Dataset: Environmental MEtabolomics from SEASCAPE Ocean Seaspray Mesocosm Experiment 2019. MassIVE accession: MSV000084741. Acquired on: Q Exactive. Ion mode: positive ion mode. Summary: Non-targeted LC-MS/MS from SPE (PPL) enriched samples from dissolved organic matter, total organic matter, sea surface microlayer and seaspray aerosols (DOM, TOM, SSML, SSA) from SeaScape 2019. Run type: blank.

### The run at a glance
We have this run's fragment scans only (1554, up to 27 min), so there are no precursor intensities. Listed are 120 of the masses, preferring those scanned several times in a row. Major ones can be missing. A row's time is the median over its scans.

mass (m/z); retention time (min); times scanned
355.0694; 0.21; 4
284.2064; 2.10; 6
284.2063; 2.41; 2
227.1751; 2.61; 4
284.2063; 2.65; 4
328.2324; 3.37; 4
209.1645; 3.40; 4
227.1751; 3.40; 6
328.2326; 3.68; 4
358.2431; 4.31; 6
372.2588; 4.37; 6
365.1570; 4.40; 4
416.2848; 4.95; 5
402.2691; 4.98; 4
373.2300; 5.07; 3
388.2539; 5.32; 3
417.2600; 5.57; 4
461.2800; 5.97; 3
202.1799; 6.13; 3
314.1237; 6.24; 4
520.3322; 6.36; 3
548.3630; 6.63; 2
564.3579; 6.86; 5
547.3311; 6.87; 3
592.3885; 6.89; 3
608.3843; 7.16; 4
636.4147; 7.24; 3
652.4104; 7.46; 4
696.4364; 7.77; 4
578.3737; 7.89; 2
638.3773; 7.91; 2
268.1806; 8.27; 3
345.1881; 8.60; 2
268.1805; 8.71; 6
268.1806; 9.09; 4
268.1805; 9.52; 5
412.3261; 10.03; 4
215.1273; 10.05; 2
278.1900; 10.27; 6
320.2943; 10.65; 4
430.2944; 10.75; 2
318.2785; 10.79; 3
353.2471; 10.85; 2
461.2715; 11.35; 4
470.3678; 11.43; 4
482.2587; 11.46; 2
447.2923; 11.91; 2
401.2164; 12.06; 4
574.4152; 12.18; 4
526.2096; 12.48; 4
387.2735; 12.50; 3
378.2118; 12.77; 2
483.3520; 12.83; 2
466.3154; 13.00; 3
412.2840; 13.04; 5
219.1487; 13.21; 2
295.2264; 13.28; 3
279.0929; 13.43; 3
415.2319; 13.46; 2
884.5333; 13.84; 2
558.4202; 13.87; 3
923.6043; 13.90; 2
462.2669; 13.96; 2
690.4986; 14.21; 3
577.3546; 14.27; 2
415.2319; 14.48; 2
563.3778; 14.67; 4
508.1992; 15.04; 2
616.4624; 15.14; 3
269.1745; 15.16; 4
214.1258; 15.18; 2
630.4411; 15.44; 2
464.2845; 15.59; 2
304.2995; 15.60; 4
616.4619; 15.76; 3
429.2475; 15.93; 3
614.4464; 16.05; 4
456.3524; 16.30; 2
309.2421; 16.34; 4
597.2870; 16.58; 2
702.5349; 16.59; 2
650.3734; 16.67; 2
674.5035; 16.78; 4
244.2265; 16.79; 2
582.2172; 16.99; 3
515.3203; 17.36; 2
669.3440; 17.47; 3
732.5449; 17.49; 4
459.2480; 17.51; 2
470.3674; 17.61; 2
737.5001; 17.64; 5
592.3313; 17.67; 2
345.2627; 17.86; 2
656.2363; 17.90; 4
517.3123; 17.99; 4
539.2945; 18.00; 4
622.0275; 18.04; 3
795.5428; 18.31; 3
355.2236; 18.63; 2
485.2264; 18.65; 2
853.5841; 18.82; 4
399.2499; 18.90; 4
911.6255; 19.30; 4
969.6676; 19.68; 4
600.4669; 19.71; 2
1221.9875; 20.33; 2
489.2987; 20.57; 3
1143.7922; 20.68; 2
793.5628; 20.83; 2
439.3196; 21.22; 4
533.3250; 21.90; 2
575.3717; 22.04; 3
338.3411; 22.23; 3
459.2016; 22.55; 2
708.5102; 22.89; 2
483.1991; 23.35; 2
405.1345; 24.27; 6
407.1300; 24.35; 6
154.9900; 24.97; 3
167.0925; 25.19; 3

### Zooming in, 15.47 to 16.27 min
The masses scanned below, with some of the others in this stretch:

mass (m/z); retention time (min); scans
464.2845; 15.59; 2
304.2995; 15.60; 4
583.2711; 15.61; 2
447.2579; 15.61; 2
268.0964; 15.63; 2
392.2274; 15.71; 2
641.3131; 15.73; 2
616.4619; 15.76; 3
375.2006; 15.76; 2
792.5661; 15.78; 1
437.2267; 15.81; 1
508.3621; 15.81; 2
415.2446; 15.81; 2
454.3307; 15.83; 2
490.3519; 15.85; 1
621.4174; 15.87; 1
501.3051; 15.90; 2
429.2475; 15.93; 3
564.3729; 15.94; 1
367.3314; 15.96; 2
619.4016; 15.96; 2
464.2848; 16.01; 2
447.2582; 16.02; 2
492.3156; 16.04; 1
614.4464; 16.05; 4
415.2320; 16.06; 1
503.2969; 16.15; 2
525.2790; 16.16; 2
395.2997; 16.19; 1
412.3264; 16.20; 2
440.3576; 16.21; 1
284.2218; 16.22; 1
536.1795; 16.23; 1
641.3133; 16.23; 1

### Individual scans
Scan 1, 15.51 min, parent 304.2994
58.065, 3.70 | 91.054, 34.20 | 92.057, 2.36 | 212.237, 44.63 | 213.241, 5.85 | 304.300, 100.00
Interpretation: [M]+ of C21H38N: Benzododecinium, CCCCCCCCCCCC[N+](C)(C)Cc1ccccc1, or an isomer much like it. Class: Benzene and substituted derivatives.
Assigned peaks: 58.065 C3H8N+ | 91.054 C7H7+ | 212.237 C14H30N+ (C7H8 lost) | 304.300 precursor

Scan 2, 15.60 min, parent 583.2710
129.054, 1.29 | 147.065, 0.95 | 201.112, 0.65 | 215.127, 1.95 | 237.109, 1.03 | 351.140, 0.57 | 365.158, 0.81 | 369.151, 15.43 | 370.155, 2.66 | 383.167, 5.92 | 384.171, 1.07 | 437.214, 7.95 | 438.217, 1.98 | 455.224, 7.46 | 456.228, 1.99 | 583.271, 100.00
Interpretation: Ion C27H44NaO12+, likely [M+Na]+ of C27H44O12; structure open.
Assigned peaks: 129.054 C6H9O3+ | 147.065 C6H11O4+ | 201.112 C10H17O4+ | 215.127 C11H19O4+ | 237.109 C11H18NaO4+ | 365.158 C19H25O7+ | 369.151 C16H26NaO8+ | 383.167 C17H28NaO8+ | 437.214 C21H34NaO8+ | 455.224 C21H36NaO9+ | 583.271 precursor

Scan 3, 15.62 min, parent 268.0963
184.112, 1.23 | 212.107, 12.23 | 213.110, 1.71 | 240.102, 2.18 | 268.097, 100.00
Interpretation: The ion is C16H14NO3+.
Assigned peaks: 184.112 C13H14N+ (C3O3 lost) | 212.107 C14H14NO+ (C2O2 lost) | 240.102 C15H14NO2+ (CO lost) | 268.097 precursor

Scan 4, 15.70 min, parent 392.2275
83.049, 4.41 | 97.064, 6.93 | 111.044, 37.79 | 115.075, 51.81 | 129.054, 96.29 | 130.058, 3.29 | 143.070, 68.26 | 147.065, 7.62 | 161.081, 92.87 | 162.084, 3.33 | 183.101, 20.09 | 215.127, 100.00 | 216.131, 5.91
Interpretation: Ion C18H34NO8+, likely [M+NH4]+ of C18H30O8; structure open.
Ranked candidates for C18H30O8 [M+NH4]+: COC(=O)CCCCC(=O)OCCCCOC(=O)CCCCC(=O)OC, p=31% | none of these, p=69%
Assigned peaks: 83.049 C5H7O+ | 97.064 C6H9O+ | 111.044 C6H7O2+ | 115.075 C6H11O2+ | 129.054 C6H9O3+ | 143.070 C7H11O3+ | 147.065 C6H11O4+ | 161.081 C7H13O4+ | 183.101 C10H15O3+ | 215.127 C11H19O4+

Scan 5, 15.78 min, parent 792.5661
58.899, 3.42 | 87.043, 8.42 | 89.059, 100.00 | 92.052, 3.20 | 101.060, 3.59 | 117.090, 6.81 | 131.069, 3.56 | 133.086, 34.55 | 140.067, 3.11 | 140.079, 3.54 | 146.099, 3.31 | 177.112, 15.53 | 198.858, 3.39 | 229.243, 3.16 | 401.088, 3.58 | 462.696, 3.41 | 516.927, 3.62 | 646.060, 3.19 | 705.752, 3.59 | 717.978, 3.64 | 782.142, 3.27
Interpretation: Low-mass fragments fit 133.086 C6H13O3+, 117.090 C6H13O2+, 89.059 C4H9O2+, 87.043 C4H7O2+. No formula scored well. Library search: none.

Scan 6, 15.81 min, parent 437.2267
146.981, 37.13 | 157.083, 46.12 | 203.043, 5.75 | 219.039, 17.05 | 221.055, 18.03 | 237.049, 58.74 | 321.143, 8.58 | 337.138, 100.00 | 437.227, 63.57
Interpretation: Ion C18H39NaO8P+, likely [M+Na]+ of C18H39O8P; structure open.
Ranked candidates for C18H39O8P [M+Na]+: bis(2-butoxyethyl) 2-(4-hydroxybutoxy)ethyl phosphate, CCCCOCCOP(=O)(OCCOCCCC)OCCOCCCCO, p=36% | bis(2-butoxyethyl) 2-(3-hydroxybutoxy)ethyl phosphate, CCCCOCCOP(=O)(OCCOCCCC)OCCOCCC(C)O, p=25% | bis(2-butoxyethyl) 2-(2-hydroxybutoxy)ethyl phosphate, CCCCOCCOP(=O)(OCCOCCCC)OCCOCC(O)CC (in silico), p=4% | none of these, p=35%
Assigned peaks: 146.981 C2H5NaO4P+ | 157.083 C6H14NaO3+ | 203.043 C6H13NaO4P+ | 219.039 C6H13NaO5P+ | 221.055 C6H15NaO5P+ | 237.049 C6H15NaO6P+ | 321.143 C12H27NaO6P+ | 337.138 C12H27NaO7P+ | 437.227 precursor

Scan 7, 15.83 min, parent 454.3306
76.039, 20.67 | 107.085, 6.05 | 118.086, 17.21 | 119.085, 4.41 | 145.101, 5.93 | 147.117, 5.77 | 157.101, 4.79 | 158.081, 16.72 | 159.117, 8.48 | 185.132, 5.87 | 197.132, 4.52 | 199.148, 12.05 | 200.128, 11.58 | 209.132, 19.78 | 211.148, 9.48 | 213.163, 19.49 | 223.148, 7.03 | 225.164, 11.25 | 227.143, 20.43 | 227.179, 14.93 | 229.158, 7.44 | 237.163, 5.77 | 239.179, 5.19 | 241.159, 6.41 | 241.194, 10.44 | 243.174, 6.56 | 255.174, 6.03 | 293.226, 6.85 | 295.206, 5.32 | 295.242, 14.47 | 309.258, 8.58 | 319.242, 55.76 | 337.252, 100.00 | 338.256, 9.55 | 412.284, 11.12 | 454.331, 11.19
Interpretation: Ion C29H44NO3+, likely [M+H-2H2O]+ of C29H47NO5; structure open.
Assigned peaks: 76.039 C2H6NO2+ | 107.085 C8H11+ | 118.086 C5H12NO2+ | 119.085 C9H11+ | 145.101 C11H13+ | 147.117 C11H15+ | 157.101 C12H13+ | 158.081 C7H12NO3+ | 159.117 C12H15+ | 185.132 C14H17+ | 197.132 C15H17+ | 199.148 C15H19+ | 200.128 C10H18NO3+ | 209.132 C16H17+ | 211.148 C16H19+ | 213.163 C16H21+ | 223.148 C17H19+ | 225.164 C17H21+ | 227.143 C16H19O+ | 227.179 C17H23+ | 229.158 C16H21O+ | 237.163 C18H21+ | 239.179 C18H23+ | 241.159 C17H21O+ | 241.194 C18H25+ | 243.174 C17H23O+ | 255.174 C18H23O+ | 293.226 C22H29+ | 295.206 C21H27O+ | 295.242 C22H31+ | 309.258 C23H33+ | 319.242 C24H31+ | 337.252 C24H33O+ | 412.284 C26H38NO3+ (C3H6 lost) | 454.331 precursor

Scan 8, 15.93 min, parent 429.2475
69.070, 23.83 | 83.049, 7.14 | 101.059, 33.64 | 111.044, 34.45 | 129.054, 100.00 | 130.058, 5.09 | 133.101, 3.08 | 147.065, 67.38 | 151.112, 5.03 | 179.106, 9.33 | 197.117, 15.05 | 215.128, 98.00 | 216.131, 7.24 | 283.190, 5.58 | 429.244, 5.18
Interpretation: The ion is C22H37O8+.
Assigned peaks: 69.070 C5H9+ | 83.049 C5H7O+ | 101.059 C5H9O2+ | 111.044 C6H7O2+ | 129.054 C6H9O3+ | 147.065 C6H11O4+ | 151.112 C10H15O+ | 179.106 C11H15O2+ | 197.117 C11H17O3+ | 215.128 C11H19O4+ | 283.190 C16H27O4+ | 429.244 precursor

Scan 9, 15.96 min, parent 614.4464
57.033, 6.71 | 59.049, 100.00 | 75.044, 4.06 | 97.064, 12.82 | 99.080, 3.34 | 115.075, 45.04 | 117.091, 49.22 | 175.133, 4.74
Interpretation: Ion C30H64NO11+, likely [M+NH4]+ of C30H60O11; structure open.
Ranked candidates for C30H60O11 [M+NH4]+: CC(O)COC(C)COC(C)COC(C)COC(C)COC(C)COC(C)COC(C)COC(C)COCC1CO1 (in silico), p=16% | CC(CO)OCC(C)OCC(C)OCC(C)OCC(C)OCC(C)OCC(C)OCC(C)OCC(C)OCC1CO1 (in silico), p=6% | none of these, p=78%
Assigned peaks: 57.033 C3H5O+ | 59.049 C3H7O+ | 75.044 C3H7O2+ | 97.064 C6H9O+ | 115.075 C6H11O2+ | 117.091 C6H13O2+ | 175.133 C9H19O3+

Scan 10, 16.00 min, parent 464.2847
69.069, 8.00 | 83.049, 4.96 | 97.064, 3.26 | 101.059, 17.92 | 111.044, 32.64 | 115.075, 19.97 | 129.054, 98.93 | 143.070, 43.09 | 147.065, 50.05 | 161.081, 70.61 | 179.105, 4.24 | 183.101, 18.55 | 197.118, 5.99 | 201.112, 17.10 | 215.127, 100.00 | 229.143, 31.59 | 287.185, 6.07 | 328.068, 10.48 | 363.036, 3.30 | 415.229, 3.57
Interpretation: Ion C22H42NO9+, likely [M+NH4]+ of C22H38O9; structure open.
Assigned peaks: 69.069 C5H9+ | 83.049 C5H7O+ | 101.059 C5H9O2+ | 111.044 C6H7O2+ | 115.075 C6H11O2+ | 129.054 C6H9O3+ | 143.070 C7H11O3+ | 147.065 C6H11O4+ | 161.081 C7H13O4+ | 179.105 C11H15O2+ | 183.101 C10H15O3+ | 201.112 C10H17O4+ | 215.127 C11H19O4+ | 229.143 C12H21O4+ | 287.185 C15H27O5+

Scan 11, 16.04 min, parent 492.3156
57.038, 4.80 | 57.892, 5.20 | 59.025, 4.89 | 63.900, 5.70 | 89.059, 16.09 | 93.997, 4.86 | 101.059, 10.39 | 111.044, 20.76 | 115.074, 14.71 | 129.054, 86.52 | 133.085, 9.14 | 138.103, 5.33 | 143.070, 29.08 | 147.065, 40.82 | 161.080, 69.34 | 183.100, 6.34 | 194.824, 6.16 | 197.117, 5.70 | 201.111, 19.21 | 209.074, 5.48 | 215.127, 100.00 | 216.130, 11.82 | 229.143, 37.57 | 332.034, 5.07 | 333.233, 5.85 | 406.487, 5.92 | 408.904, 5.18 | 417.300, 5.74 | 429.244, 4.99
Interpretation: Ion formula probably C24H46NO9+.
Assigned peaks: 89.059 C4H9O2+ | 101.059 C5H9O2+ | 111.044 C6H7O2+ | 129.054 C6H9O3+ | 133.085 C6H13O3+ | 143.070 C7H11O3+ | 147.065 C6H11O4+ | 161.080 C7H13O4+ | 197.117 C11H17O3+ | 201.111 C10H17O4+ | 215.127 C11H19O4+ | 229.143 C12H21O4+

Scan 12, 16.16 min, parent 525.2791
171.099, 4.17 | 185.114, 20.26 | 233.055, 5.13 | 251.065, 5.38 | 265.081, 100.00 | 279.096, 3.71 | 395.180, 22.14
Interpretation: Ion C22H47NaO10P+, likely [M+Na]+ of C22H47O10P; structure open.
Ranked candidates for C22H47O10P [M+Na]+: CCCCOCCOCCOP(=O)(OCCOCCOCCC)OCCOCCOCCC (in silico), p=19% | none of these, p=81%
Assigned peaks: 171.099 C7H16NaO3+ | 185.114 C8H18NaO3+ | 233.055 C7H15NaO5P+ | 251.065 C7H17NaO6P+ | 265.081 C8H19NaO6P+ | 395.180 C15H33NaO8P+

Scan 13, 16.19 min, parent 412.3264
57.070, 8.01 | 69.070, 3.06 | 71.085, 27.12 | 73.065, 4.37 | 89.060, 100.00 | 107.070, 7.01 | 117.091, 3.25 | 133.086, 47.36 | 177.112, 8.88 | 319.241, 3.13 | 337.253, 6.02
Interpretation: Ion C20H46NO7+, likely [M+NH4]+ of C20H42O7; structure open.
Ranked candidates for C20H42O7 [M+NH4]+: CCCCCCCCOCCOCCOCCOCCOCCOCCO, p=47% | CCCCC(CC)COCCOCCOCCOCCOCCOCCO, p=4% | none of these, p=49%
Assigned peaks: 57.070 C4H9+ | 71.085 C5H11+ | 73.065 C4H9O+ | 89.060 C4H9O2+ | 107.070 C4H11O3+ | 133.086 C6H13O3+ | 177.112 C8H17O4+

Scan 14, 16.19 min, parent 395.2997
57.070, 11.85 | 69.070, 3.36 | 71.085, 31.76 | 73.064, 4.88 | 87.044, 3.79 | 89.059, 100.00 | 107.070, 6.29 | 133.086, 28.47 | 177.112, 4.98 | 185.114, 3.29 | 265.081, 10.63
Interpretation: Comes out with scan 13, and together they fit one molecule, C20H42O7, as [M+NH4]+ there and [M+H]+ here. So this ion is probably C20H43O7+.
Ranked candidates for C20H42O7 [M+H]+: CCCCCCCCOCCOCCOCCOCCOCCOCCO, p=46% | none of these, p=54%
Assigned peaks: 57.070 C4H9+ | 71.085 C5H11+ | 73.064 C4H9O+ | 89.059 C4H9O2+ | 107.070 C4H11O3+ | 133.086 C6H13O3+ | 177.112 C8H17O4+

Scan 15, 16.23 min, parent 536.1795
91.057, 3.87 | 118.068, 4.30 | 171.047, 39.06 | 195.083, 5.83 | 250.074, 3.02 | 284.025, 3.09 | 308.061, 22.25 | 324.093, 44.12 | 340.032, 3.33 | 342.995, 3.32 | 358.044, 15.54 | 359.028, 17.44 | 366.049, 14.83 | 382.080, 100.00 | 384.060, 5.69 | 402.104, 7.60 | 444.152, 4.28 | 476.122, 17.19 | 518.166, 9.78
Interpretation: Formula only (level 4): C22H24F3N9O2S, [M+H]+.
Assigned peaks: 118.068 C5H12NS+ | 195.083 C11H15OS+ | 359.028 C10H6F3N8O2S+ | 476.122 C19H17F3N9OS+ (C3H8O lost) | 518.166 C22H23F3N9OS+ (H2O lost)

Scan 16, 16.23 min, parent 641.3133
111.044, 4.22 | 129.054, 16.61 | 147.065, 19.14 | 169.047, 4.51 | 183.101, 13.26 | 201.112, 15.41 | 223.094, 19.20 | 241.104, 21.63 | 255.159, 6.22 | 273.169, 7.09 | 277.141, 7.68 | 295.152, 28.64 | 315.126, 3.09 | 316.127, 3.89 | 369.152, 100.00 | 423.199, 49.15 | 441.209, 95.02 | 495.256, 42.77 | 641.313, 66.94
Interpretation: Ion C30H50NaO13+, likely [M+Na]+ of C30H50O13; structure open.
Assigned peaks: 111.044 C6H7O2+ | 129.054 C6H9O3+ | 147.065 C6H11O4+ | 169.047 C6H10NaO4+ | 183.101 C10H15O3+ | 201.112 C10H17O4+ | 223.094 C10H16NaO4+ | 241.104 C10H18NaO5+ | 255.159 C14H23O4+ | 273.169 C14H25O5+ | 277.141 C14H22NaO4+ | 295.152 C14H24NaO5+ | 369.152 C16H26NaO8+ | 423.199 C20H32NaO8+ | 495.256 C24H40NaO9+ | 641.313 precursor

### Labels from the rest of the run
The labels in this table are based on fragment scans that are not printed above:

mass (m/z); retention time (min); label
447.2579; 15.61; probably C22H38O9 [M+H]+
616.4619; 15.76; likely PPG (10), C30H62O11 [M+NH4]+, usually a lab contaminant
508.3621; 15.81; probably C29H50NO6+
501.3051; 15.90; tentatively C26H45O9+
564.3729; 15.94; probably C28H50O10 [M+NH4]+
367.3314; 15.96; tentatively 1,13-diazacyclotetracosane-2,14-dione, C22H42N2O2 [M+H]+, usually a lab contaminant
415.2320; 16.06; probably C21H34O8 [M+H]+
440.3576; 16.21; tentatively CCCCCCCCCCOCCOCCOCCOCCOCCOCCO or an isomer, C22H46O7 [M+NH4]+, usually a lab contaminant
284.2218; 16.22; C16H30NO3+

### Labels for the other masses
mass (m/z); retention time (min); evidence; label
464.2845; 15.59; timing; probably [M+NH4]+ of the molecule that gives 447.2579 (C22H38O9)
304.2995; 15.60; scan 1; Benzododecinium or an isomer, C21H38N [M]+, usually a lab contaminant
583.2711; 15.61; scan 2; probably C27H44O12 [M+Na]+
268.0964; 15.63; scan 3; C16H14NO3+
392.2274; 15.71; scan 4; probably C18H30O8 [M+NH4]+
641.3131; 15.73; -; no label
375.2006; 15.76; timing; probably [M+H]+ of the molecule that gives 392.2274 (C18H30O8)
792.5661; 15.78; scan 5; no label
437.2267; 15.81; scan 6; probably C18H39O8P [M+Na]+
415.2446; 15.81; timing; probably [M+H]+ of the molecule that gives 437.2267 (C18H39O8P)
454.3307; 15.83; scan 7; probably C29H47NO5 [M+H-2H2O]+
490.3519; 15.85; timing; probably [M+H]+ of the molecule that gives 454.3307 (C29H47NO5)
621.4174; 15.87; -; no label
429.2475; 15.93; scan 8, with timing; probably [M+H-H2O]+ of the molecule that gives 464.2848 (C22H38O9)
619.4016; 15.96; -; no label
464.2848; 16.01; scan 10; probably C22H38O9 [M+NH4]+
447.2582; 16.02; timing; probably [M+H]+ of the molecule that gives 464.2848 (C22H38O9)
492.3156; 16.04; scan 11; tentatively C24H46NO9+
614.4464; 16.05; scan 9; probably C30H60O11 [M+NH4]+
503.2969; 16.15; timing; probably [M+H]+ of the molecule that gives 525.2790 (C22H47O10P)
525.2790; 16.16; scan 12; probably C22H47O10P [M+Na]+
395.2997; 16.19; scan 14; probably C20H42O7 [M+H]+
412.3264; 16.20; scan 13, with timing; probably [M+NH4]+ of the molecule that gives 395.2997 (C20H42O7)
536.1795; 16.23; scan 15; probably C22H24F3N9O2S [M+H]+
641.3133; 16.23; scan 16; probably C30H50O13 [M+Na]+

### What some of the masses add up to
- At 15.61 min, 2 masses probably come from one molecule, C22H38O9: 447.2579 [M+H]+ and 464.2845 [M+NH4]+.
- At 15.71 min, 2 masses probably come from one molecule, C18H30O8: 392.2274 [M+NH4]+ and 375.2006 [M+H]+.
- At 15.81 min, 2 masses probably come from one molecule, C18H39O8P: 437.2267 [M+Na]+ and 415.2446 [M+H]+.
- At 15.83 min, 2 masses probably come from one molecule, C29H47NO5: 454.3307 [M+H-2H2O]+ and 490.3519 [M+H]+.
- At 16.01 min, 3 masses probably come from one molecule, C22H38O9: 464.2848 [M+NH4]+, 447.2582 [M+H]+ and 429.2475 [M+H-H2O]+.
- At 16.16 min, 2 masses probably come from one molecule, C22H47O10P: 525.2790 [M+Na]+ and 503.2969 [M+H]+.
- At 16.19 min, 2 masses probably come from one molecule, C20H42O7: 395.2997 [M+H]+ and 412.3264 [M+NH4]+.